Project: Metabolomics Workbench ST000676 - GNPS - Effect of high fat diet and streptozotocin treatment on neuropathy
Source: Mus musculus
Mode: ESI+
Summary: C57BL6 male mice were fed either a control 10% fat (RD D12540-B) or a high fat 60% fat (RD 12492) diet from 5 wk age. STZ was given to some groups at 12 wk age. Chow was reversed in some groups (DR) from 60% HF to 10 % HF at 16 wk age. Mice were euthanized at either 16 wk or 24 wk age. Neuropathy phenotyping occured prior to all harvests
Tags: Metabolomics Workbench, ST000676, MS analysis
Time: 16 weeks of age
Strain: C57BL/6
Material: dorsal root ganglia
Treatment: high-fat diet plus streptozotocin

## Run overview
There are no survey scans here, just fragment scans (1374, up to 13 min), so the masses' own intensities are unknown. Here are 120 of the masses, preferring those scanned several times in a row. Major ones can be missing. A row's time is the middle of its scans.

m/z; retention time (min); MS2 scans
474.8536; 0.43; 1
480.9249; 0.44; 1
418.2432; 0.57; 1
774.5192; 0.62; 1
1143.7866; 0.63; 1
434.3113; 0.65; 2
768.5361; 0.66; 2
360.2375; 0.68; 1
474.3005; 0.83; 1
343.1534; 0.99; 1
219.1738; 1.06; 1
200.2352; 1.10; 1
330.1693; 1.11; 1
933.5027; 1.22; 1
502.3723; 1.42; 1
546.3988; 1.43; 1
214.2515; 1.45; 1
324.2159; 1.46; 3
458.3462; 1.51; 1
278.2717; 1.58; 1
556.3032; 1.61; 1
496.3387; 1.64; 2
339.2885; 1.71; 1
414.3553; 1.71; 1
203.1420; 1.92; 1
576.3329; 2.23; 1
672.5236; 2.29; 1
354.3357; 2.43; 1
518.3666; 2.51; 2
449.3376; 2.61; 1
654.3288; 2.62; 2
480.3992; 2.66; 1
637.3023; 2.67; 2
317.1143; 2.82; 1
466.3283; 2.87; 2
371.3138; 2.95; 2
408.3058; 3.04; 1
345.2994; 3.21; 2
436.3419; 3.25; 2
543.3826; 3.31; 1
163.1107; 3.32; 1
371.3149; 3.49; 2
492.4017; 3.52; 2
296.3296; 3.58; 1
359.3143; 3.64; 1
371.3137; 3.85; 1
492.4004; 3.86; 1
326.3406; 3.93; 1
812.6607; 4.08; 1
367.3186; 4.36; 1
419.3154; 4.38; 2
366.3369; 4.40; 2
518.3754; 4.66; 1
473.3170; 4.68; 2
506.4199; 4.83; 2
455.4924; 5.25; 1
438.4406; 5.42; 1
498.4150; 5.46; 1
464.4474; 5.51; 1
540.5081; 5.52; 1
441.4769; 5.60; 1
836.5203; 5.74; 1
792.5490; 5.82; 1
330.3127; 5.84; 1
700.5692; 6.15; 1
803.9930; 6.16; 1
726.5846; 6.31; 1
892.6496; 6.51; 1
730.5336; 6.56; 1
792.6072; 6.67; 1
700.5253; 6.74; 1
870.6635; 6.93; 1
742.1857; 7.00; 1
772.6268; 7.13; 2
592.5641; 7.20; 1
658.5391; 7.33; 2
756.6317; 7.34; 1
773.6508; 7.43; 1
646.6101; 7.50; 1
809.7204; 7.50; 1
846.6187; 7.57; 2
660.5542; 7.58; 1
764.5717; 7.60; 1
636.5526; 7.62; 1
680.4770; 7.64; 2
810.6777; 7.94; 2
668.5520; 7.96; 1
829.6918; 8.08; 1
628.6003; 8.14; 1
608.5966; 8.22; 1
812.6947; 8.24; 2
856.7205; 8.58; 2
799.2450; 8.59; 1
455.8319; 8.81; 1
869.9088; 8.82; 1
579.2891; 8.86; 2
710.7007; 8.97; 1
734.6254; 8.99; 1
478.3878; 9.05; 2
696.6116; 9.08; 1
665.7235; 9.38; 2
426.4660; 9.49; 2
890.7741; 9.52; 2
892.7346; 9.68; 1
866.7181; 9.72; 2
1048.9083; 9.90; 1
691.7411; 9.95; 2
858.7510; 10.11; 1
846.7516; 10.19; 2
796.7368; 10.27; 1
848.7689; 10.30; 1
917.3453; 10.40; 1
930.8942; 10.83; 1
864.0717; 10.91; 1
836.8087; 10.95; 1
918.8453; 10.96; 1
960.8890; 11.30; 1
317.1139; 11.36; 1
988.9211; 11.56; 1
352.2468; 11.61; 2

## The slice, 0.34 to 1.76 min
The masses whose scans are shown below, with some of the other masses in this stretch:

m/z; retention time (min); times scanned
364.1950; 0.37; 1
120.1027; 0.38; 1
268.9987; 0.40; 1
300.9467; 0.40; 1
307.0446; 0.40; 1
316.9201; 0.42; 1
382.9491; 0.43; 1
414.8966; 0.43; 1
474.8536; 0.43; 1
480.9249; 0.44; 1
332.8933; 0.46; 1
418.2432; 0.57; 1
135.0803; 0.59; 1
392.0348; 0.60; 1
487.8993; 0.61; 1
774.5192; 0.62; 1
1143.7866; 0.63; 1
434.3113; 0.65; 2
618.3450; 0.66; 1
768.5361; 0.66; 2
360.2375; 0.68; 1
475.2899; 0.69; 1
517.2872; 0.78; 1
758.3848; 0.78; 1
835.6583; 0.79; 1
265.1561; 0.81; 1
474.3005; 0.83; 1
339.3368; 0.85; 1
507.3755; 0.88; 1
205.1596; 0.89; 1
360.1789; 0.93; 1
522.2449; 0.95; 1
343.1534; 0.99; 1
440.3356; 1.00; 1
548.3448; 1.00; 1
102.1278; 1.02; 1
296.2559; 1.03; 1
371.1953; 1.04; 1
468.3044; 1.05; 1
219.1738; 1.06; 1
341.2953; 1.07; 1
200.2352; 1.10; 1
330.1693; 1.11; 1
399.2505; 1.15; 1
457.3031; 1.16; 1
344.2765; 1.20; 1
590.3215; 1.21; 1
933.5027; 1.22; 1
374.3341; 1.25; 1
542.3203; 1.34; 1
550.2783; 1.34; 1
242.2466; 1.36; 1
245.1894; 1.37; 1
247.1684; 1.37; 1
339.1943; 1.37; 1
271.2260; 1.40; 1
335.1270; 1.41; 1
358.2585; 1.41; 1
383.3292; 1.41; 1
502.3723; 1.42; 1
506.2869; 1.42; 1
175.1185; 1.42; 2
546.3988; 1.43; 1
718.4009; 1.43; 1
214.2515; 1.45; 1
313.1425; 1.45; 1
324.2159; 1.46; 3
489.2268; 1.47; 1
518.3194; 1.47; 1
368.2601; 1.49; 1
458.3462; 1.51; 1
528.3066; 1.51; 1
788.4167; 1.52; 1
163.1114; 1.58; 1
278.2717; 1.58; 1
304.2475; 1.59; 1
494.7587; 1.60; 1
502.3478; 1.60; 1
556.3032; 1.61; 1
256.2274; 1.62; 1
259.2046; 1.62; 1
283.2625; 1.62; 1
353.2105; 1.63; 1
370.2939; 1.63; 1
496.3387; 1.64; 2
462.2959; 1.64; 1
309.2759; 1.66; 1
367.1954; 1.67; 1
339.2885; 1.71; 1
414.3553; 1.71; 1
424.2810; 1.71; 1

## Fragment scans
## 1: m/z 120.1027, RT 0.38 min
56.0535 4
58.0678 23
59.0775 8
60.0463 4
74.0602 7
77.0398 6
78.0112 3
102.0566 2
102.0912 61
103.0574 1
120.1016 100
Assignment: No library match. Formula: undetermined. Precursor loses H2O to 102.0912, C2H6O to 74.0602. Small ions: 74.0602 C3H8NO+.

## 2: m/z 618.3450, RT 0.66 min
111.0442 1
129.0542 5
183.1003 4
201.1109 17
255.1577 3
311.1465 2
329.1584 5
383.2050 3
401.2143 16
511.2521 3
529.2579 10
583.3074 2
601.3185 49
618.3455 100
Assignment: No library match. Candidate ion formulas, none certain: C28H53NNaO12+, score 0.23. Precursor loses NH3 to 601.3185.

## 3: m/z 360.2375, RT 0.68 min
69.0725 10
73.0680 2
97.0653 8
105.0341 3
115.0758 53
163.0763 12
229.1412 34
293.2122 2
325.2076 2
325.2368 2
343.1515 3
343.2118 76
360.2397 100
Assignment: Tentative composition C18H34NO6+. This spectrum alone may not be enough to confirm it.
Fragment ions: 97.0653 = C6H9O+; 115.0758 = C6H11O2+; 343.2118 = C18H31O6+ (NH3 lost); 360.2397 = precursor

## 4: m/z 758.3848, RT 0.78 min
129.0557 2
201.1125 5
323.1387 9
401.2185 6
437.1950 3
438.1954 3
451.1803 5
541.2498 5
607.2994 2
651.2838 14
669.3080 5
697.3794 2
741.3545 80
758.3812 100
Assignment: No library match. Candidate ion formulas, none certain: C34H61N3NaO12S+, score 0.28.

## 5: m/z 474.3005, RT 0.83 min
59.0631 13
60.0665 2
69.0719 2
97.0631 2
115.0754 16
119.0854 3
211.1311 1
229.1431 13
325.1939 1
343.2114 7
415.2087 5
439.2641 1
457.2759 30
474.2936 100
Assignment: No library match. Formula: undetermined. Precursor loses NH3 to 457.2759. Small ions: 119.0854 C9H11+.

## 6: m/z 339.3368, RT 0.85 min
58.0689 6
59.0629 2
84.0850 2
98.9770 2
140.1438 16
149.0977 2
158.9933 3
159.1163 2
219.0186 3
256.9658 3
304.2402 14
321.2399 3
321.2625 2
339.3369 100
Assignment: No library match. Formula: undetermined. Small ions: 140.1438 C9H18N+.

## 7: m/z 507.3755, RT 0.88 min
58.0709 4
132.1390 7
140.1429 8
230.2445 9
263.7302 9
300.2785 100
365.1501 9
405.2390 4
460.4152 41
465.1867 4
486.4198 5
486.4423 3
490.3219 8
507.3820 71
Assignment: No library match. Formula: undetermined. Small ions: 140.1429 C9H18N+, 132.1390 C7H18NO+.

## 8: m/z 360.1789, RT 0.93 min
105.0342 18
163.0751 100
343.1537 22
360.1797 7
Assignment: [M+NH4]+ of C20H22O5; a weak lead is Di(propylene glycol) dibenzoate, CC(COCC(C)OC(=O)c1ccccc1)OC(=O)c1ccccc1 or something close to it.
Structure candidates for C20H22O5 [M+NH4]+, most likely first: Di(propylene glycol) dibenzoate, CC(COCC(C)OC(=O)c1ccccc1)OC(=O)c1ccccc1 0.40; 3-(3-benzoyloxypropoxy)propyl benzoate, O=C(OCCCOCCCOC(=O)c1ccccc1)c1ccccc1 0.08; 2-(2-benzoyloxypropoxy)propyl benzoate, CC(COC(=O)c1ccccc1)OCC(C)OC(=O)c1ccccc1 0.04; 2-(1-benzoyloxypropan-2-yloxy)propyl benzoate, CC(COC(=O)c1ccccc1)OC(C)COC(=O)c1ccccc1 0.03; something else 0.45
Fragment ions: 105.0342 = C7H5O+; 163.0751 = C10H11O2+; 343.1537 = C20H23O5+ (NH3 lost); 360.1797 = precursor

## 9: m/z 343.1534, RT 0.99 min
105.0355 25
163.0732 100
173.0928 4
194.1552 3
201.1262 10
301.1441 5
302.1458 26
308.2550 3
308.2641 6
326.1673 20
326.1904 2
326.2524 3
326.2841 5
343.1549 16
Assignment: Elutes with scan 8, and the two masses fit one molecule, C20H22O5, as [M+NH4]+ there and [M+H]+ here. The ion is then C20H23O5+.

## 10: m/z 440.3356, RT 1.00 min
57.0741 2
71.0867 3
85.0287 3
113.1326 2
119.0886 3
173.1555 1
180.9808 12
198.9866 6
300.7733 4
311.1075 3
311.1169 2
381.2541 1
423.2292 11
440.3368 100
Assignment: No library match. Formula: undetermined. Small ions: 113.1326 C8H17+, 85.0287 C4H5O2+.

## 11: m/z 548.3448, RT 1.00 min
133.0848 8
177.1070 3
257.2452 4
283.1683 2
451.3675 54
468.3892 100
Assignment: Tentative composition C24H54NO10S+.

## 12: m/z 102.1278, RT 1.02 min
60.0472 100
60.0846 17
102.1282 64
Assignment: Tentative composition C6H16N+.

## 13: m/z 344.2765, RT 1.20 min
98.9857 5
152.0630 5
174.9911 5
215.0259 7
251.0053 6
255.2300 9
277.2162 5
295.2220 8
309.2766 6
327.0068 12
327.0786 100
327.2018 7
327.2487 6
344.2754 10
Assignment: Tentative composition C19H38NO4+. This scan alone may not settle the call. Some main peaks are unassigned, so the spectrum may be mixed.

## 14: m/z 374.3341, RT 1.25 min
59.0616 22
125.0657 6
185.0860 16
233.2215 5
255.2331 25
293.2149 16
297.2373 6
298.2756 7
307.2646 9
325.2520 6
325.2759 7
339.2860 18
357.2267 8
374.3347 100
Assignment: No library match. Formula: undetermined.

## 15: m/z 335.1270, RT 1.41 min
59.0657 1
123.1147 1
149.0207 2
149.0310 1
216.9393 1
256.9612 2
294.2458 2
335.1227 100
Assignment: Tentative composition C19H20NaO4+. This ion alone may not settle the call.

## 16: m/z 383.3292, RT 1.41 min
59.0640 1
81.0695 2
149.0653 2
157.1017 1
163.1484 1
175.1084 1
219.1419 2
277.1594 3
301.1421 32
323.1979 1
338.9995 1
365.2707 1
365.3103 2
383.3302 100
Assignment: Tentative composition C27H43O+. This spectrum alone may not be enough to confirm it.

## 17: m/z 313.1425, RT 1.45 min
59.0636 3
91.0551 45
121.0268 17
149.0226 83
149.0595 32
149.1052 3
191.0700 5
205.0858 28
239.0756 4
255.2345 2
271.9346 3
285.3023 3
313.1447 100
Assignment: [M+H]+ of C19H20O4; a weak lead is Benzyl butyl phthalate, CCCCOC(=O)c1ccccc1C(=O)OCc1ccccc1 or something close to it. Class: Benzene and substituted derivatives.
Fragment ions: 91.0551 = C7H7+; 149.0226 = C8H5O3+; 149.0595 = C9H9O2+; 191.0700 = C11H11O3+; 205.0858 = C12H13O3+; 313.1447 = precursor

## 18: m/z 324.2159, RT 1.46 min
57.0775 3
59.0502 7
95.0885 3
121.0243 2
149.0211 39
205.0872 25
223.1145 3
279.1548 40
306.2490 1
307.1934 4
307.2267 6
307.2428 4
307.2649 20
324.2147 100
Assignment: Tentative composition C18H30NO4+. This scan alone may not settle the call.

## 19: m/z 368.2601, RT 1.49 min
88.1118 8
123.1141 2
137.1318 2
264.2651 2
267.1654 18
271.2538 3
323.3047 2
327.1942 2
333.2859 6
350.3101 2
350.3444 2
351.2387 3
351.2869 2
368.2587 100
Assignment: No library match. Formula: undetermined. Small ions: 137.1318 C10H17+, 88.1118 C5H14N+.

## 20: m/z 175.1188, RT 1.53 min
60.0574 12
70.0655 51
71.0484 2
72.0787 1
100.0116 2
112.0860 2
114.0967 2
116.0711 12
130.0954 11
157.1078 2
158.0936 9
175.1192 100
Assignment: Neutral formula C6H14N4O2 ([M+H]+); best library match Arginine, SMILES N=C(N)NCCCC(N)C(=O)O. Class: Organic acids and derivatives / Carboxylic acids and derivatives.
Fragment ions: 70.0655 = C4H8N+; 71.0484 = C4H7O+; 112.0860 = C5H10N3+ (CH5NO2 lost); 116.0711 = C5H10NO2+ (CH5N3 lost); 175.1192 = precursor

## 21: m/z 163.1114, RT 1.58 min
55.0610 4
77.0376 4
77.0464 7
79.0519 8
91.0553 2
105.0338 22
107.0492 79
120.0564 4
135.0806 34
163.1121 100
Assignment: Composition C11H15O+; not identified further.
Fragment ions: 77.0376 = C6H5+ (C5H10O lost); 105.0338 = C7H5O+ (C4H10 lost); 107.0492 = C7H7O+ (C4H8 lost); 135.0806 = C9H11O+ (C2H4 lost); 163.1121 = precursor

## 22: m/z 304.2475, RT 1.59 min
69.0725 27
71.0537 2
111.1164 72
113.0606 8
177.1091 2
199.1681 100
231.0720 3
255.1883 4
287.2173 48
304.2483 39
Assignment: Tentative composition C16H34NO4+. This ion alone may not settle the call.
Fragment ions: 111.1164 = C8H15+; 113.0606 = C6H9O2+; 199.1681 = C12H23O2+; 304.2483 = precursor

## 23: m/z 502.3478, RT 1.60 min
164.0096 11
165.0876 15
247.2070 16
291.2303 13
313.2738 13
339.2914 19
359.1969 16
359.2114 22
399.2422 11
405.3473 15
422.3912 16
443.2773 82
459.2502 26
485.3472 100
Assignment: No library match. Formula: undetermined. Precursor loses C3H9N to 443.2773, SO3 to 422.3912.

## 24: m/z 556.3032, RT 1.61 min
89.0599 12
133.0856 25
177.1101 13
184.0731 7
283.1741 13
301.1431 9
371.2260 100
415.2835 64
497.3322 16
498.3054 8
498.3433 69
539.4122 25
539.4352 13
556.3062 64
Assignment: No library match. Formula: undetermined. Precursor loses C2H8NO4P to 415.2835. Small ions: 89.0599 C4H9O2+.

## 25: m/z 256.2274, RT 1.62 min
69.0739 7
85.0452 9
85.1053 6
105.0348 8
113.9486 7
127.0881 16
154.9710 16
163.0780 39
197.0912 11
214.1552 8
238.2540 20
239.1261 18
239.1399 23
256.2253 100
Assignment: Tentative composition C15H30NO2+. This scan alone may not settle the call.

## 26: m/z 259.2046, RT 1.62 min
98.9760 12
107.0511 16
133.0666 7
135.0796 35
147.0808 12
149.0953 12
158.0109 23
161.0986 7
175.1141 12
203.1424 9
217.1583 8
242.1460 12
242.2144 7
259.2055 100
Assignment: Tentative composition C18H27O+.

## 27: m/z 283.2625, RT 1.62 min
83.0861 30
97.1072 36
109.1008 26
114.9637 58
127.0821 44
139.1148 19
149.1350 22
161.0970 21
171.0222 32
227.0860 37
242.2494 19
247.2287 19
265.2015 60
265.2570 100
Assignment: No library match. Formula: undetermined. Small ions: 109.1008 C8H13+, 83.0861 C6H11+.

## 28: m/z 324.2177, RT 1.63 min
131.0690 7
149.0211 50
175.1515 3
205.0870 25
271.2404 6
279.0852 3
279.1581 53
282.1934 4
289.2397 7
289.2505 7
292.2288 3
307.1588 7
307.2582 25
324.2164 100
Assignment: Tentative composition C18H30NO4+. This scan alone may not settle the call.

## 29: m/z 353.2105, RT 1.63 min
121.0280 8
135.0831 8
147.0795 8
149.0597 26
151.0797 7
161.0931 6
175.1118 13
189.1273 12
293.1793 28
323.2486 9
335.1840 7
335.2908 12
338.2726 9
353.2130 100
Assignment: Tentative composition C23H29O3+. This scan alone may not settle the call.

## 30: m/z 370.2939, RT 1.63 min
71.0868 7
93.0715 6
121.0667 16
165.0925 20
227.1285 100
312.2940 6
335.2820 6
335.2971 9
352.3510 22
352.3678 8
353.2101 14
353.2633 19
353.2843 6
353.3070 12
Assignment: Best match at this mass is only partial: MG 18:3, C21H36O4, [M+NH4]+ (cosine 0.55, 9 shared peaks). Formula: undetermined.

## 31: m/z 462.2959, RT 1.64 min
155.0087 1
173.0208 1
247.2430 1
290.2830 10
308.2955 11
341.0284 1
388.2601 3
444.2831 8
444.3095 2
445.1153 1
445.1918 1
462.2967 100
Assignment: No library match. Candidate ion formulas, none certain: C25H40N3O5+, score 0.43.

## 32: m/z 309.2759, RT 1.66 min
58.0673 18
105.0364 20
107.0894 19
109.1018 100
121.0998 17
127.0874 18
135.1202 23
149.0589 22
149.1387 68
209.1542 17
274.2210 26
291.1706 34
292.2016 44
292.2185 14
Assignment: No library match. Formula: undetermined. Small ions: 109.1018 C8H13+.

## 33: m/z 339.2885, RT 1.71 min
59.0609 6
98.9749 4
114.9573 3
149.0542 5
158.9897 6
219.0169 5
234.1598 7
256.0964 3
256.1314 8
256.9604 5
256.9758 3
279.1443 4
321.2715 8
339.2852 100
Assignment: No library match. Formula: undetermined. Small ions: 59.0609 C2H7N2+.

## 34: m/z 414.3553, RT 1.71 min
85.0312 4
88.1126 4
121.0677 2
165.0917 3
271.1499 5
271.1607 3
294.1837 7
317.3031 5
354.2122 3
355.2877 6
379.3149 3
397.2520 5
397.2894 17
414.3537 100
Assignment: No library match. Formula: undetermined. Small ions: 165.0917 C10H13O2+, 88.1126 C5H14N+.

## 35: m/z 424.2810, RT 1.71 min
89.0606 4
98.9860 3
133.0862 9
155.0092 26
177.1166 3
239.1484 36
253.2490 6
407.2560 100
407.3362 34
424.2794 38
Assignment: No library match. Formula: undetermined. Precursor loses NH3 to 407.2560. Small ions: 133.0862 C6H13O3+.

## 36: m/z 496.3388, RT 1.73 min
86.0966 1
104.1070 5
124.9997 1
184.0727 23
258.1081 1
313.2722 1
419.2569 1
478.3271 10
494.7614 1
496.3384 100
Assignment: LPC 16:0, C24H50NO7P, [M+H]+; lysophosphatidylcholine by its class-specific fragments.
Fragment ions: 104.1070 = C5H14NO+; 124.9997 = C2H6O4P+; 184.0727 = C5H15NO4P+; 313.2722 = C19H37O3+; 478.3271 = C24H49NO6P+ (H2O lost); 496.3384 = precursor

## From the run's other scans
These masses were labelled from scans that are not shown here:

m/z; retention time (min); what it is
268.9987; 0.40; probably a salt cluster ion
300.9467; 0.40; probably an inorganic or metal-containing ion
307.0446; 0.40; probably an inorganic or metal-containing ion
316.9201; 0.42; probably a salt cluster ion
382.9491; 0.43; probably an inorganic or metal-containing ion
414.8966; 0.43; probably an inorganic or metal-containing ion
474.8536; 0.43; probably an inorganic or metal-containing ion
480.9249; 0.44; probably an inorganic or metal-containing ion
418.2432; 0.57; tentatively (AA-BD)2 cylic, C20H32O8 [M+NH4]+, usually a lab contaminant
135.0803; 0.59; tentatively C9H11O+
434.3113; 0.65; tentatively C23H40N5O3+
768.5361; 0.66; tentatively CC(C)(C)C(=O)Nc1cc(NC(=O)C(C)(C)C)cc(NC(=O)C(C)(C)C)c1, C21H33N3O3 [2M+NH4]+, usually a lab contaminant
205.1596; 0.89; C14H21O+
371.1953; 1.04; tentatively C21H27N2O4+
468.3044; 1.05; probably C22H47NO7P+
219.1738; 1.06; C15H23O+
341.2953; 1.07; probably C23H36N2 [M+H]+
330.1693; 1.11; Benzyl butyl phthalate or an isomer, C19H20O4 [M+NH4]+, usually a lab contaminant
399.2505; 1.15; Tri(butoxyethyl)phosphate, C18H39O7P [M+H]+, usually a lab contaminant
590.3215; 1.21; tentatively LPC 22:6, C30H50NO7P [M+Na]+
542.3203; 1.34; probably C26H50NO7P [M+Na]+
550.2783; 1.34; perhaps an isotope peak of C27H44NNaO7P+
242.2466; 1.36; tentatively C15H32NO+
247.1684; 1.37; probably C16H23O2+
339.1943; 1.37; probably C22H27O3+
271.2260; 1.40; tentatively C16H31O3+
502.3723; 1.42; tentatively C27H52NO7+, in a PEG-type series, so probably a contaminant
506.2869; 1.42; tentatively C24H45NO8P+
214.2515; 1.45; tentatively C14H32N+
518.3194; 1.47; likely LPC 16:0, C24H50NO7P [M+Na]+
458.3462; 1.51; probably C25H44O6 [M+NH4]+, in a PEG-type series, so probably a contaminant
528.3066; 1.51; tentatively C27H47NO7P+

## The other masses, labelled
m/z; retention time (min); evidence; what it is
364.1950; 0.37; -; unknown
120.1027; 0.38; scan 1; unknown
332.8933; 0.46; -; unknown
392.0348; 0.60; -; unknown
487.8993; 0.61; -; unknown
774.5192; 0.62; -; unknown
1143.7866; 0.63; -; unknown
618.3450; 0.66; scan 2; unknown
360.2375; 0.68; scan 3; tentatively C18H34NO6+
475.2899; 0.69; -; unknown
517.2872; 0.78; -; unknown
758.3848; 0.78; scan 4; unknown
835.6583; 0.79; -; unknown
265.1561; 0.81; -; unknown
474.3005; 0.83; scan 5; unknown
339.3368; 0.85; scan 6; unknown
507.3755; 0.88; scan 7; unknown
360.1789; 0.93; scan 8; tentatively Di(propylene glycol) dibenzoate or an isomer, C20H22O5 [M+NH4]+, usually a lab contaminant
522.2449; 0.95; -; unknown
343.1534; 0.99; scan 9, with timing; probably [M+H]+ of the molecule that gives 360.1789 (tentatively Di(propylene glycol) dibenzoate or an isomer), usually a lab contaminant
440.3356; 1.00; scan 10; unknown
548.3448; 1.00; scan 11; tentatively C24H54NO10S+
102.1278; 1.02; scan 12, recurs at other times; tentatively C6H16N+ (perhaps background, or a peak's tail)
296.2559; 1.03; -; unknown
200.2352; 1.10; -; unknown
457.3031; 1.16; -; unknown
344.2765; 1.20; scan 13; tentatively C19H38NO4+ (the spectrum may be mixed)
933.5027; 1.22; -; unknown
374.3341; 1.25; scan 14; unknown
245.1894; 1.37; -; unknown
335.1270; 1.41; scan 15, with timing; probably [M+Na]+ of the molecule that gives 313.1425 (tentatively Benzyl butyl phthalate or an isomer), usually a lab contaminant
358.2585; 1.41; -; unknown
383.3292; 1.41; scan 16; tentatively C27H43O+
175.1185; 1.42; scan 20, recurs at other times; putatively Arginine, C6H14N4O2 [M+H]+ (perhaps background, or a peak's tail)
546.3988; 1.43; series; probably an ethoxylated polymer, in a series with steps of C2H4O
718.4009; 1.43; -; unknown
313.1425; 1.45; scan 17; tentatively Benzyl butyl phthalate or an isomer, C19H20O4 [M+H]+, usually a lab contaminant
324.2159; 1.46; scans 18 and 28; tentatively C18H30NO4+
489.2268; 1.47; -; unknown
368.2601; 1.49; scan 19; unknown
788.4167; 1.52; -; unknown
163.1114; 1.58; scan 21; C11H15O+
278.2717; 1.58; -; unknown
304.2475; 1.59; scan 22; tentatively C16H34NO4+
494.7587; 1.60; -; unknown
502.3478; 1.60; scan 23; unknown
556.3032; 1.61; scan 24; unknown
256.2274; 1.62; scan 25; tentatively C15H30NO2+
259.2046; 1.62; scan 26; tentatively C18H27O+
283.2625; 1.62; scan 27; unknown
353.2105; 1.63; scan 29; tentatively C23H29O3+
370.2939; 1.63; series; probably an ethoxylated polymer, in a series with steps of C2H4O
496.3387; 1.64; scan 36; LPC 16:0, C24H50NO7P [M+H]+
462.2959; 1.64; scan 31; unknown
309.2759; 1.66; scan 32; unknown
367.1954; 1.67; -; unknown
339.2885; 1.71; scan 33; unknown
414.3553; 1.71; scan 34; unknown
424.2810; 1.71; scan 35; unknown

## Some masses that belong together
- At 0.93 min, 2 masses probably come from one molecule, tentatively Di(propylene glycol) dibenzoate or an isomer (C20H22O5), usually a lab contaminant: 360.1789 [M+NH4]+ and 343.1534 [M+H]+.
- At 1.45 min, 2 masses probably come from one molecule, tentatively Benzyl butyl phthalate or an isomer (C19H20O4), usually a lab contaminant: 313.1425 [M+H]+ and 335.1270 [M+Na]+.